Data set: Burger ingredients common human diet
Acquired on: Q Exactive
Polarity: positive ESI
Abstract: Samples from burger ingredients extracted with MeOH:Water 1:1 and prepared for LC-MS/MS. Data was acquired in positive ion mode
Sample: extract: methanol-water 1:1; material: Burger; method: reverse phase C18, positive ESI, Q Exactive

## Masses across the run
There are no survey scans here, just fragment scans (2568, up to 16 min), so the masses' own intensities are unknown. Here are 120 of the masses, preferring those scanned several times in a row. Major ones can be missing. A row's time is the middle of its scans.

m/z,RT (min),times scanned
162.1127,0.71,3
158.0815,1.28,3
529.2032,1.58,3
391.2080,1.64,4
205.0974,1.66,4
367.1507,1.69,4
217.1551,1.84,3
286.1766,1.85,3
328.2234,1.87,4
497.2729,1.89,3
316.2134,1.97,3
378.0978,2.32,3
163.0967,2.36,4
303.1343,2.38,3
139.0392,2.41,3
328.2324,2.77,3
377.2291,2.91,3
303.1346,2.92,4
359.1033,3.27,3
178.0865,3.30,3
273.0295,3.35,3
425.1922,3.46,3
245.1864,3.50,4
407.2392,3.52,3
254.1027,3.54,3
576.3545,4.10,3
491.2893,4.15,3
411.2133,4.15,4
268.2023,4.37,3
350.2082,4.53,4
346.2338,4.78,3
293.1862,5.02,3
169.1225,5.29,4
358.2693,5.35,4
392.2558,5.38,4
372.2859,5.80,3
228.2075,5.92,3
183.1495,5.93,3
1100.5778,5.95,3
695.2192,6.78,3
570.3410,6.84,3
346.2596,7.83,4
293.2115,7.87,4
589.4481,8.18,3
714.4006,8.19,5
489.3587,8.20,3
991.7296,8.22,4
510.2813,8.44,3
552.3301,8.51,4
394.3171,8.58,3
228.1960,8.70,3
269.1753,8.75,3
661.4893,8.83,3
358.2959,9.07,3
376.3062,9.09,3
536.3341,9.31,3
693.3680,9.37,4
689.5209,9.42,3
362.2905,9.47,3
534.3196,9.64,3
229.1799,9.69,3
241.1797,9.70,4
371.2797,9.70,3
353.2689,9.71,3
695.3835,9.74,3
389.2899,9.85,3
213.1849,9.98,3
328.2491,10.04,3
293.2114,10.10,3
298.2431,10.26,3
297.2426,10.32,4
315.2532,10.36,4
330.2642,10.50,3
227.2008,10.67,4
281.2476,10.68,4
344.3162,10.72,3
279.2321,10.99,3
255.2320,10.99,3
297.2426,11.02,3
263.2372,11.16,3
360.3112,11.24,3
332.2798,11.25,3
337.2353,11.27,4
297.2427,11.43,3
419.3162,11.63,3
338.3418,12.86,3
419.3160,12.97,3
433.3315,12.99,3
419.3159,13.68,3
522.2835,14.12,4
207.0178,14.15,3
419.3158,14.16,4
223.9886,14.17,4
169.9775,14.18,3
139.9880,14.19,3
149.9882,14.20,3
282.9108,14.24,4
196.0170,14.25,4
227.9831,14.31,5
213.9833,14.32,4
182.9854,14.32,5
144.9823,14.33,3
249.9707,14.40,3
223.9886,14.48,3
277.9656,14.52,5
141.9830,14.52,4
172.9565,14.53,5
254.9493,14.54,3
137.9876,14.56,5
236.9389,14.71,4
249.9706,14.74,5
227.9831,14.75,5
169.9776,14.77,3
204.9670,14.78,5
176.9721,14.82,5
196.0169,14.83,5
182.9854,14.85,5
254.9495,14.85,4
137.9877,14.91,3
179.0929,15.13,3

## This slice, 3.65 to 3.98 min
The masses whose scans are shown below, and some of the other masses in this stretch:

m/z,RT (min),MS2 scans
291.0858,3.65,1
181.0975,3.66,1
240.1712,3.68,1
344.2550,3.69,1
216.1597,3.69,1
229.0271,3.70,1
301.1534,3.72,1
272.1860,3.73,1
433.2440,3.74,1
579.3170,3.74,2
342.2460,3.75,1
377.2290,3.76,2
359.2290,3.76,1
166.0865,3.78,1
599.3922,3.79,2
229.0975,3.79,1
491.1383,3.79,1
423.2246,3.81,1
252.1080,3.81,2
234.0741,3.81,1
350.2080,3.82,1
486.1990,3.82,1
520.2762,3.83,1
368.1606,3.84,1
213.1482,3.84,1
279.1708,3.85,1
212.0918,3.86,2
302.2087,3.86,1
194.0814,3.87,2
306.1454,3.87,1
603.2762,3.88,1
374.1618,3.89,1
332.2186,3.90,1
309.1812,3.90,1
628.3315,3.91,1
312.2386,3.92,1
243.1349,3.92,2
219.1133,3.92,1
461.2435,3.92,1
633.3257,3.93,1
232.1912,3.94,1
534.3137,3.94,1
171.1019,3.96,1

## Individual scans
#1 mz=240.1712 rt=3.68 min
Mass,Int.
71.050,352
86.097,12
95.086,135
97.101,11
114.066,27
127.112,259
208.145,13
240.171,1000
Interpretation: Ion formula probably C12H22N3O2+.
Peaks: m/z 71.050 C4H7O+ | m/z 95.086 C7H11+ | m/z 114.066 C4H8N3O+ | m/z 127.112 C8H15O+ | m/z 240.171 precursor

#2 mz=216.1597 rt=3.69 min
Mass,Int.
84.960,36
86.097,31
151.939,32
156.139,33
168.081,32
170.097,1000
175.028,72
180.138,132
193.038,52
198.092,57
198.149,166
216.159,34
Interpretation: Ion formula probably C11H22NO3+. Much of the strong signal is not assigned to this ion.

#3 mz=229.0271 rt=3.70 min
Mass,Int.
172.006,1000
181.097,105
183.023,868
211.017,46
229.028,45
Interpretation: C8H9N2O4S+; most likely C8H8N2O4S as [M+H]+. No structure assigned.
Ranked candidates for C8H8N2O4S [M+H]+: CC(=O)c1nc(C(=O)NCC(=O)O)cs1 (in silico) 20% | none of these 80%
Peaks: m/z 172.006 C6H6NO3S+ | m/z 183.023 C7H7N2O2S+ | m/z 211.017 C8H7N2O3S+ | m/z 229.028 precursor

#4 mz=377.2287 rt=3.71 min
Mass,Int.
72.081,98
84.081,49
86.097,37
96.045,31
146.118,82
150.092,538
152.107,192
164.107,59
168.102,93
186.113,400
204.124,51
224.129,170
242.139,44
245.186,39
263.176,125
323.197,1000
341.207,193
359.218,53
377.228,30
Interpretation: Ion C17H33N2O7+; neutral C17H32N2O7, RDBE 3; structure open.
Peaks: m/z 72.081 C4H10N+ | m/z 84.081 C5H10N+ | m/z 146.118 C7H16NO2+ | m/z 150.092 C9H12NO+ | m/z 152.107 C9H14NO+ | m/z 164.107 C10H14NO+ | m/z 168.102 C9H14NO2+ | m/z 186.113 C9H16NO3+ | m/z 204.124 C9H18NO4+ | m/z 242.139 C12H20NO4+ | m/z 263.176 C15H23N2O2+ | m/z 323.197 C17H27N2O4+ | m/z 341.207 C17H29N2O5+ | m/z 359.218 C17H31N2O6+ | m/z 377.228 precursor

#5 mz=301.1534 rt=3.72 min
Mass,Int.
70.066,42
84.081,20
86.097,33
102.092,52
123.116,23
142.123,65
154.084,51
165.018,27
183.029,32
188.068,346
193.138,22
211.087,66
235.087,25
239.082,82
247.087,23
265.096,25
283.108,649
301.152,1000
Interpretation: Ion formula probably C15H22N2NaO3+. This ion alone may not settle the call.

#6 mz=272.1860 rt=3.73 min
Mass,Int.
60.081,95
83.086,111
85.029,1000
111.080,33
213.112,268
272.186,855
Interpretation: Fragments are those of a acylcarnitine. Mass fits CAR 7:1, C14H25NO4, as [M+H]+. The chain is known only by its carbons and double bonds.
Peaks: m/z 60.081 C3H10N+ | m/z 83.086 C6H11+ | m/z 85.029 C4H5O2+ | m/z 213.112 C11H17O4+ | m/z 272.186 precursor

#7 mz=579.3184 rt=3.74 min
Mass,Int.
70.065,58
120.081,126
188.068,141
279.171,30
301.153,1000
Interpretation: Ion formula C30H44N4NaO6+; adduct and structure open.
Peaks: m/z 70.065 C4H8N+ | m/z 120.081 C8H10N+ | m/z 188.068 C9H11NNaO2+ | m/z 301.153 C15H22N2NaO3+

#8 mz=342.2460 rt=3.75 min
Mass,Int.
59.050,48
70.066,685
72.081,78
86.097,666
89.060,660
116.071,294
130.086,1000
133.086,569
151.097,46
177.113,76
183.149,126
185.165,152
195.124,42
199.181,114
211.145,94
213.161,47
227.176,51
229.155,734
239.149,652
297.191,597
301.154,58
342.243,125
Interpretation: By mass alone: 133.086 C6H13O3+, 130.086 C6H12NO2+, 116.071 C5H10NO2+, 89.060 C4H9O2+, 86.097 C5H12N+, 72.081 C4H10N+, 70.066 C4H8N+.

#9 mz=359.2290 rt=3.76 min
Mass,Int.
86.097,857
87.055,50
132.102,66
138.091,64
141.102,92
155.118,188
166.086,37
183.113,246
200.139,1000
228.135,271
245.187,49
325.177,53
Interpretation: Tentatively Asn-Leu-Ile, CCC(C)C(NC(=O)C(CC(C)C)NC(=O)C(N)CC(N)=O)C(=O)O or a related isomer (C16H30N4O5, [M+H]+).
Peaks: m/z 86.097 C5H12N+ | m/z 87.055 C3H7N2O+ | m/z 132.102 C6H14NO2+ | m/z 138.091 C8H12NO+ | m/z 141.102 C7H13N2O+ | m/z 155.118 C8H15N2O+ | m/z 183.113 C9H15N2O2+ | m/z 200.139 C9H18N3O2+ | m/z 228.135 C10H18N3O3+ | m/z 245.187 C12H25N2O3+

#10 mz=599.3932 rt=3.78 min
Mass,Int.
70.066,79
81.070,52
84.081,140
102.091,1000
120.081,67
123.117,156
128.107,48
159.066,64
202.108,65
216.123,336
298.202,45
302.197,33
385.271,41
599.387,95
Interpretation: By mass alone: 123.117 C9H15+, 120.081 C8H10N+, 102.091 C5H12NO+, 84.081 C5H10N+, 81.070 C6H9+, 70.066 C4H8N+.

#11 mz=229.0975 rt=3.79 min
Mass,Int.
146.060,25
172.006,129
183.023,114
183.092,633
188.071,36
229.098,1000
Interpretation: C13H13N2O2+; most likely C13H12N2O2 as [M+H]+. No structure assigned.
Ranked candidates for C13H12N2O2 [M+H]+: CC1=NC(C(=O)O)Cc2c1[nH]c1ccccc21 9% | CC1=NCC(C(=O)O)c2c1[nH]c1ccccc21 3% | 1,2,10,10a-tetrahydrophenazine-1-carboxylic acid, O=C(O)C1CC=CC2=Nc3ccccc3NC21 3% | none of these 85%
Peaks: m/z 146.060 C9H8NO+ | m/z 183.092 C12H11N2+ | m/z 188.071 C11H10NO2+ | m/z 229.098 precursor

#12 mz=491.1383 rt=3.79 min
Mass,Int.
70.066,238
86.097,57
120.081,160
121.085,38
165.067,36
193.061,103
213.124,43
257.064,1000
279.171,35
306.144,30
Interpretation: By mass alone: 120.081 C8H10N+, 86.097 C5H12N+, 70.066 C4H8N+.

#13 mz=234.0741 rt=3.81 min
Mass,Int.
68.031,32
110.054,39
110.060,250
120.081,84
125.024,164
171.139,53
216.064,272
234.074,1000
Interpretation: Ion formula probably C10H13NNaO4+.
Peaks: m/z 110.060 C6H8NO+ | m/z 120.081 C8H10N+ | m/z 125.024 C6H5O3+ | m/z 216.064 C10H11NNaO3+ | m/z 234.074 precursor

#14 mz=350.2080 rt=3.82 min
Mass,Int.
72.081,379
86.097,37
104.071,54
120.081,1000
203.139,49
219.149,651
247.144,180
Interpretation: C18H28N3O4+; most likely C18H27N3O4 as [M+H]+. No structure assigned.
Ranked candidates for C18H27N3O4 [M+H]+: Leu-Phe-Ala, CC(C)CC(N)C(=O)NC(Cc1ccccc1)C(=O)NC(C)C(=O)O 6% | Phe-Leu-Ala, CC(C)CC(NC(=O)C(N)Cc1ccccc1)C(=O)NC(C)C(=O)O 4% | none of these 90%
Peaks: m/z 72.081 C4H10N+ | m/z 104.071 C4H10NO2+ | m/z 120.081 C8H10N+ | m/z 203.139 C9H19N2O3+ | m/z 219.149 C13H19N2O+ | m/z 247.144 C14H19N2O2+

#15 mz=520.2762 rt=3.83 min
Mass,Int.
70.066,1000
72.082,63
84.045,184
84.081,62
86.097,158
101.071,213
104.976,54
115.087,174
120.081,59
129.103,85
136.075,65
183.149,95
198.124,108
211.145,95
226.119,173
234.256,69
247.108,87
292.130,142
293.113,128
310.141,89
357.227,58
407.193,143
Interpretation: C25H38N5O7+; most likely C25H37N5O7 as [M+H]+. No structure assigned.
Peaks: m/z 70.066 C4H8N+ | m/z 72.082 C4H10N+ | m/z 84.045 C4H6NO+ | m/z 84.081 C5H10N+ | m/z 86.097 C5H12N+ | m/z 101.071 C4H9N2O+ | m/z 115.087 C5H11N2O+ | m/z 120.081 C8H10N+ | m/z 129.103 C6H13N2O+ | m/z 136.075 C8H10NO+ | m/z 183.149 C10H19N2O+ | m/z 198.124 C9H16N3O2+ | m/z 211.145 C11H19N2O2+ | m/z 226.119 C10H16N3O3+ | m/z 247.108 C13H15N2O3+ | m/z 292.130 C14H18N3O4+ | m/z 293.113 C14H17N2O5+ | m/z 310.141 C14H20N3O5+ | m/z 357.227 C19H33O6+ | m/z 407.193 C19H27N4O6+

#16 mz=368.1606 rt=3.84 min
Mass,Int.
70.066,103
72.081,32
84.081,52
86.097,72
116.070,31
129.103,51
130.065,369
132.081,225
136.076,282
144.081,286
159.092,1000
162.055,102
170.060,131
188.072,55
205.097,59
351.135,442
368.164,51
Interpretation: [M+H]+ of C20H21N3O4; probably Tryptophyltyrosine, NC(Cc1c[nH]c2ccccc12)C(=O)NC(Cc1ccc(O)cc1)C(=O)O or a near isomer.
Peaks: m/z 70.066 C4H8N+ | m/z 84.081 C5H10N+ | m/z 86.097 C5H12N+ | m/z 129.103 C6H13N2O+ | m/z 130.065 C9H8N+ | m/z 132.081 C9H10N+ | m/z 136.076 C8H10NO+ | m/z 144.081 C10H10N+ | m/z 159.092 C10H11N2+ | m/z 162.055 C9H8NO2+ | m/z 170.060 C11H8NO+ | m/z 188.072 C11H10NO2+ | m/z 205.097 C11H13N2O2+ | m/z 351.135 C20H19N2O4+ | m/z 368.164 precursor

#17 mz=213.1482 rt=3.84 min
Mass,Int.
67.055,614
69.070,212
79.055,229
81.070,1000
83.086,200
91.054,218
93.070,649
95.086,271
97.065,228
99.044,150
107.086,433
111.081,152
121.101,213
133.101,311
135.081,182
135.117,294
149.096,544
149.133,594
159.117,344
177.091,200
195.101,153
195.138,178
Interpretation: Ion formula C12H21O3+; adduct and structure open.
Peaks: m/z 67.055 C5H7+ | m/z 69.070 C5H9+ | m/z 79.055 C6H7+ | m/z 81.070 C6H9+ | m/z 83.086 C6H11+ | m/z 91.054 C7H7+ | m/z 93.070 C7H9+ | m/z 95.086 C7H11+ | m/z 97.065 C6H9O+ | m/z 99.044 C5H7O2+ | m/z 107.086 C8H11+ | m/z 111.081 C7H11O+ | m/z 121.101 C9H13+ | m/z 133.101 C10H13+ | m/z 135.081 C9H11O+ | m/z 135.117 C10H15+ | m/z 149.096 C10H13O+ | m/z 149.133 C11H17+ | m/z 159.117 C12H15+ | m/z 195.138 C12H19O2+

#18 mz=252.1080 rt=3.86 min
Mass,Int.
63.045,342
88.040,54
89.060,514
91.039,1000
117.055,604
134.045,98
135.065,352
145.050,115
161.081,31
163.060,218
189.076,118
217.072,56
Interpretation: Ion formula C9H18NO7+; adduct and structure open. Class: Carboxylic acids and derivatives.
Peaks: m/z 63.045 C2H7O2+ | m/z 89.060 C4H9O2+ | m/z 91.039 C3H7O3+ | m/z 117.055 C5H9O3+ | m/z 135.065 C5H11O4+ | m/z 145.050 C6H9O4+ | m/z 163.060 C6H11O5+ | m/z 189.076 C8H13O5+ | m/z 217.072 C9H13O6+

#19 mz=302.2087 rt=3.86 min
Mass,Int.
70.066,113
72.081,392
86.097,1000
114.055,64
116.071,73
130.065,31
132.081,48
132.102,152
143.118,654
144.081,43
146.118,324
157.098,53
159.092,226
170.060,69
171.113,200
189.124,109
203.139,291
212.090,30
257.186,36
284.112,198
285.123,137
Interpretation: C14H28N3O4+; most likely C14H27N3O4 as [M+H]+. No structure assigned.
Peaks: m/z 70.066 C4H8N+ | m/z 72.081 C4H10N+ | m/z 86.097 C5H12N+ | m/z 114.055 C5H8NO2+ | m/z 116.071 C5H10NO2+ | m/z 132.081 C9H10N+ | m/z 132.102 C6H14NO2+ | m/z 143.118 C7H15N2O+ | m/z 144.081 C10H10N+ | m/z 146.118 C7H16NO2+ | m/z 157.098 C7H13N2O2+ | m/z 159.092 C10H11N2+ | m/z 171.113 C8H15N2O2+ | m/z 189.124 C8H17N2O3+ | m/z 203.139 C9H19N2O3+

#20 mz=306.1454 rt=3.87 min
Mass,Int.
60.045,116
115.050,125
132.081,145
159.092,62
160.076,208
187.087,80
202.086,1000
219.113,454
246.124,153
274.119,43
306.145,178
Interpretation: [M+H]+ of C15H19N3O4; probably COC(=O)C(Cc1c[nH]c2ccccc12)NC(=O)C(N)CO or a near isomer. Class: Carboxylic acids and derivatives.
Peaks: m/z 60.045 C2H6NO+ | m/z 115.050 C4H7N2O2+ | m/z 132.081 C9H10N+ | m/z 159.092 C10H11N2+ | m/z 160.076 C10H10NO+ | m/z 187.087 C11H11N2O+ | m/z 202.086 C12H12NO2+ | m/z 219.113 C12H15N2O2+ | m/z 246.124 C13H16N3O2+ | m/z 274.119 C14H16N3O3+ | m/z 306.145 precursor

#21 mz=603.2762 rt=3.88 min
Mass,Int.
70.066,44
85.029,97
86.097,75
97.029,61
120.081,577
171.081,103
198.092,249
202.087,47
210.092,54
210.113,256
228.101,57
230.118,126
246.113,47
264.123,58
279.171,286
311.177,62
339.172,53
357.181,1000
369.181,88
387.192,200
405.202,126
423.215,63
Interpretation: Losses from the precursor: C12H20O10 to 279.171. By mass alone: 120.081 C8H10N+, 97.029 C5H5O2+, 86.097 C5H12N+, 85.029 C4H5O2+.

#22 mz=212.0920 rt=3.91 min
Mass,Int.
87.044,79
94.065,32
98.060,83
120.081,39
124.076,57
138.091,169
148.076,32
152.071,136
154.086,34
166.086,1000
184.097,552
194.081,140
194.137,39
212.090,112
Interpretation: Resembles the [M+H]+ spectrum of N-Benzyloxycarbonylglycine (O=C(O)CNC(=O)OCc1ccccc1, m/z 210.0761); the precursor differs by +H2. Likely C10H13NO4, observed as [M+H]+. The formula is firmer than the structure.
Peaks: m/z 94.065 C6H8N+ | m/z 120.081 C8H10N+ | m/z 124.076 C7H10NO+ | m/z 138.091 C8H12NO+ | m/z 148.076 C9H10NO+ | m/z 152.071 C8H10NO2+ | m/z 154.086 C8H12NO2+ | m/z 166.086 C9H12NO2+ | m/z 184.097 C9H14NO3+ | m/z 194.081 C10H12NO3+ | m/z 212.090 precursor

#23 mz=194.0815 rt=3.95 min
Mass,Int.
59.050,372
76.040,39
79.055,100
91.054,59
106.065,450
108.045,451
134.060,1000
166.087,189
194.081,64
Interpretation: Appears at about the same time as scan 22, and the two masses fit one molecule, C10H13NO4, as [M+H]+ there and [M+H-H2O]+ here. So this ion is probably C10H12NO3+.
Peaks: m/z 59.050 C3H7O+ | m/z 79.055 C6H7+ | m/z 91.054 C7H7+ | m/z 106.065 C7H8N+ | m/z 108.045 C6H6NO+ | m/z 134.060 C8H8NO+ | m/z 166.087 C9H12NO2+ | m/z 194.081 precursor

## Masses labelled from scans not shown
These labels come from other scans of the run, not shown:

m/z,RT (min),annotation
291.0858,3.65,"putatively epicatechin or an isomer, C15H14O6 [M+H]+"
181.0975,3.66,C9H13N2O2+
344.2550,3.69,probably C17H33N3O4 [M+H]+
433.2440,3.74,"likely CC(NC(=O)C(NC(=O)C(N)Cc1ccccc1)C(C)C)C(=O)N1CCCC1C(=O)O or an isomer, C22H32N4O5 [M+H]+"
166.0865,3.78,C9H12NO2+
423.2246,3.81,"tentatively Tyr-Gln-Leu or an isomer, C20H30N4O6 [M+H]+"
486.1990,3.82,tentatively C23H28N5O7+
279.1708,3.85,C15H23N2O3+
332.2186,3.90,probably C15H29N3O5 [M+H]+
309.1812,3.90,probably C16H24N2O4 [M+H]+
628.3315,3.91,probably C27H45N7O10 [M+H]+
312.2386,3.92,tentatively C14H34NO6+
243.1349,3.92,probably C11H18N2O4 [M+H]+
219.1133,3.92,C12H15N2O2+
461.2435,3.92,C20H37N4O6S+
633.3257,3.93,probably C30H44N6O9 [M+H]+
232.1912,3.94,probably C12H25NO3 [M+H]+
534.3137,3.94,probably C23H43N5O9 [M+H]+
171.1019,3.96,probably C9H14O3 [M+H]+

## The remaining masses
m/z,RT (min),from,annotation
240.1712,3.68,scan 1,tentatively C12H22N3O2+
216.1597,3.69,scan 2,tentatively C11H22NO3+ (the spectrum may be mixed)
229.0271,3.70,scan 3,probably C8H8N2O4S [M+H]+
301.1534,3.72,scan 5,tentatively C15H22N2NaO3+
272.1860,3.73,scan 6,"CAR 7:1, C14H25NO4 [M+H]+"
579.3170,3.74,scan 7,C30H44N4NaO6+
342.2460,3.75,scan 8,unlabelled
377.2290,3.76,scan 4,C17H33N2O7+
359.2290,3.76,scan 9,"tentatively Asn-Leu-Ile or an isomer, C16H30N4O5 [M+H]+"
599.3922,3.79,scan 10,unlabelled
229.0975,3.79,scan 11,probably C13H12N2O2 [M+H]+
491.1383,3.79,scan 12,unlabelled
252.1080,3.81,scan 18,C9H18NO7+
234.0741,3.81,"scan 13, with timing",probably [M+Na]+ of the molecule that gives 212.0918 (C10H13NO4)
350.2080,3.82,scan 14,probably C18H27N3O4 [M+H]+
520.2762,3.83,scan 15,probably C25H37N5O7 [M+H]+
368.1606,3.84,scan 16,"likely Tryptophyltyrosine or an isomer, C20H21N3O4 [M+H]+"
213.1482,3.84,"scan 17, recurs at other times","C12H21O3+ (perhaps background, or a peak's tail)"
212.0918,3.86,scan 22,probably C10H13NO4 [M+H]+
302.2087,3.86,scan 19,probably C14H27N3O4 [M+H]+
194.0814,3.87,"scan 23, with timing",probably [M+H-H2O]+ of the molecule that gives 212.0918 (C10H13NO4)
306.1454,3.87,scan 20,"likely COC(=O)C(Cc1c[nH]c2ccccc12)NC(=O)C(N)CO or an isomer, C15H19N3O4 [M+H]+"
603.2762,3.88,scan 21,unlabelled
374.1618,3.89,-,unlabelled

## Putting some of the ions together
- At 3.86 min, 3 masses probably come from one molecule, C10H13NO4: 212.0918 [M+H]+, 234.0741 [M+Na]+ and 194.0814 [M+H-H2O]+.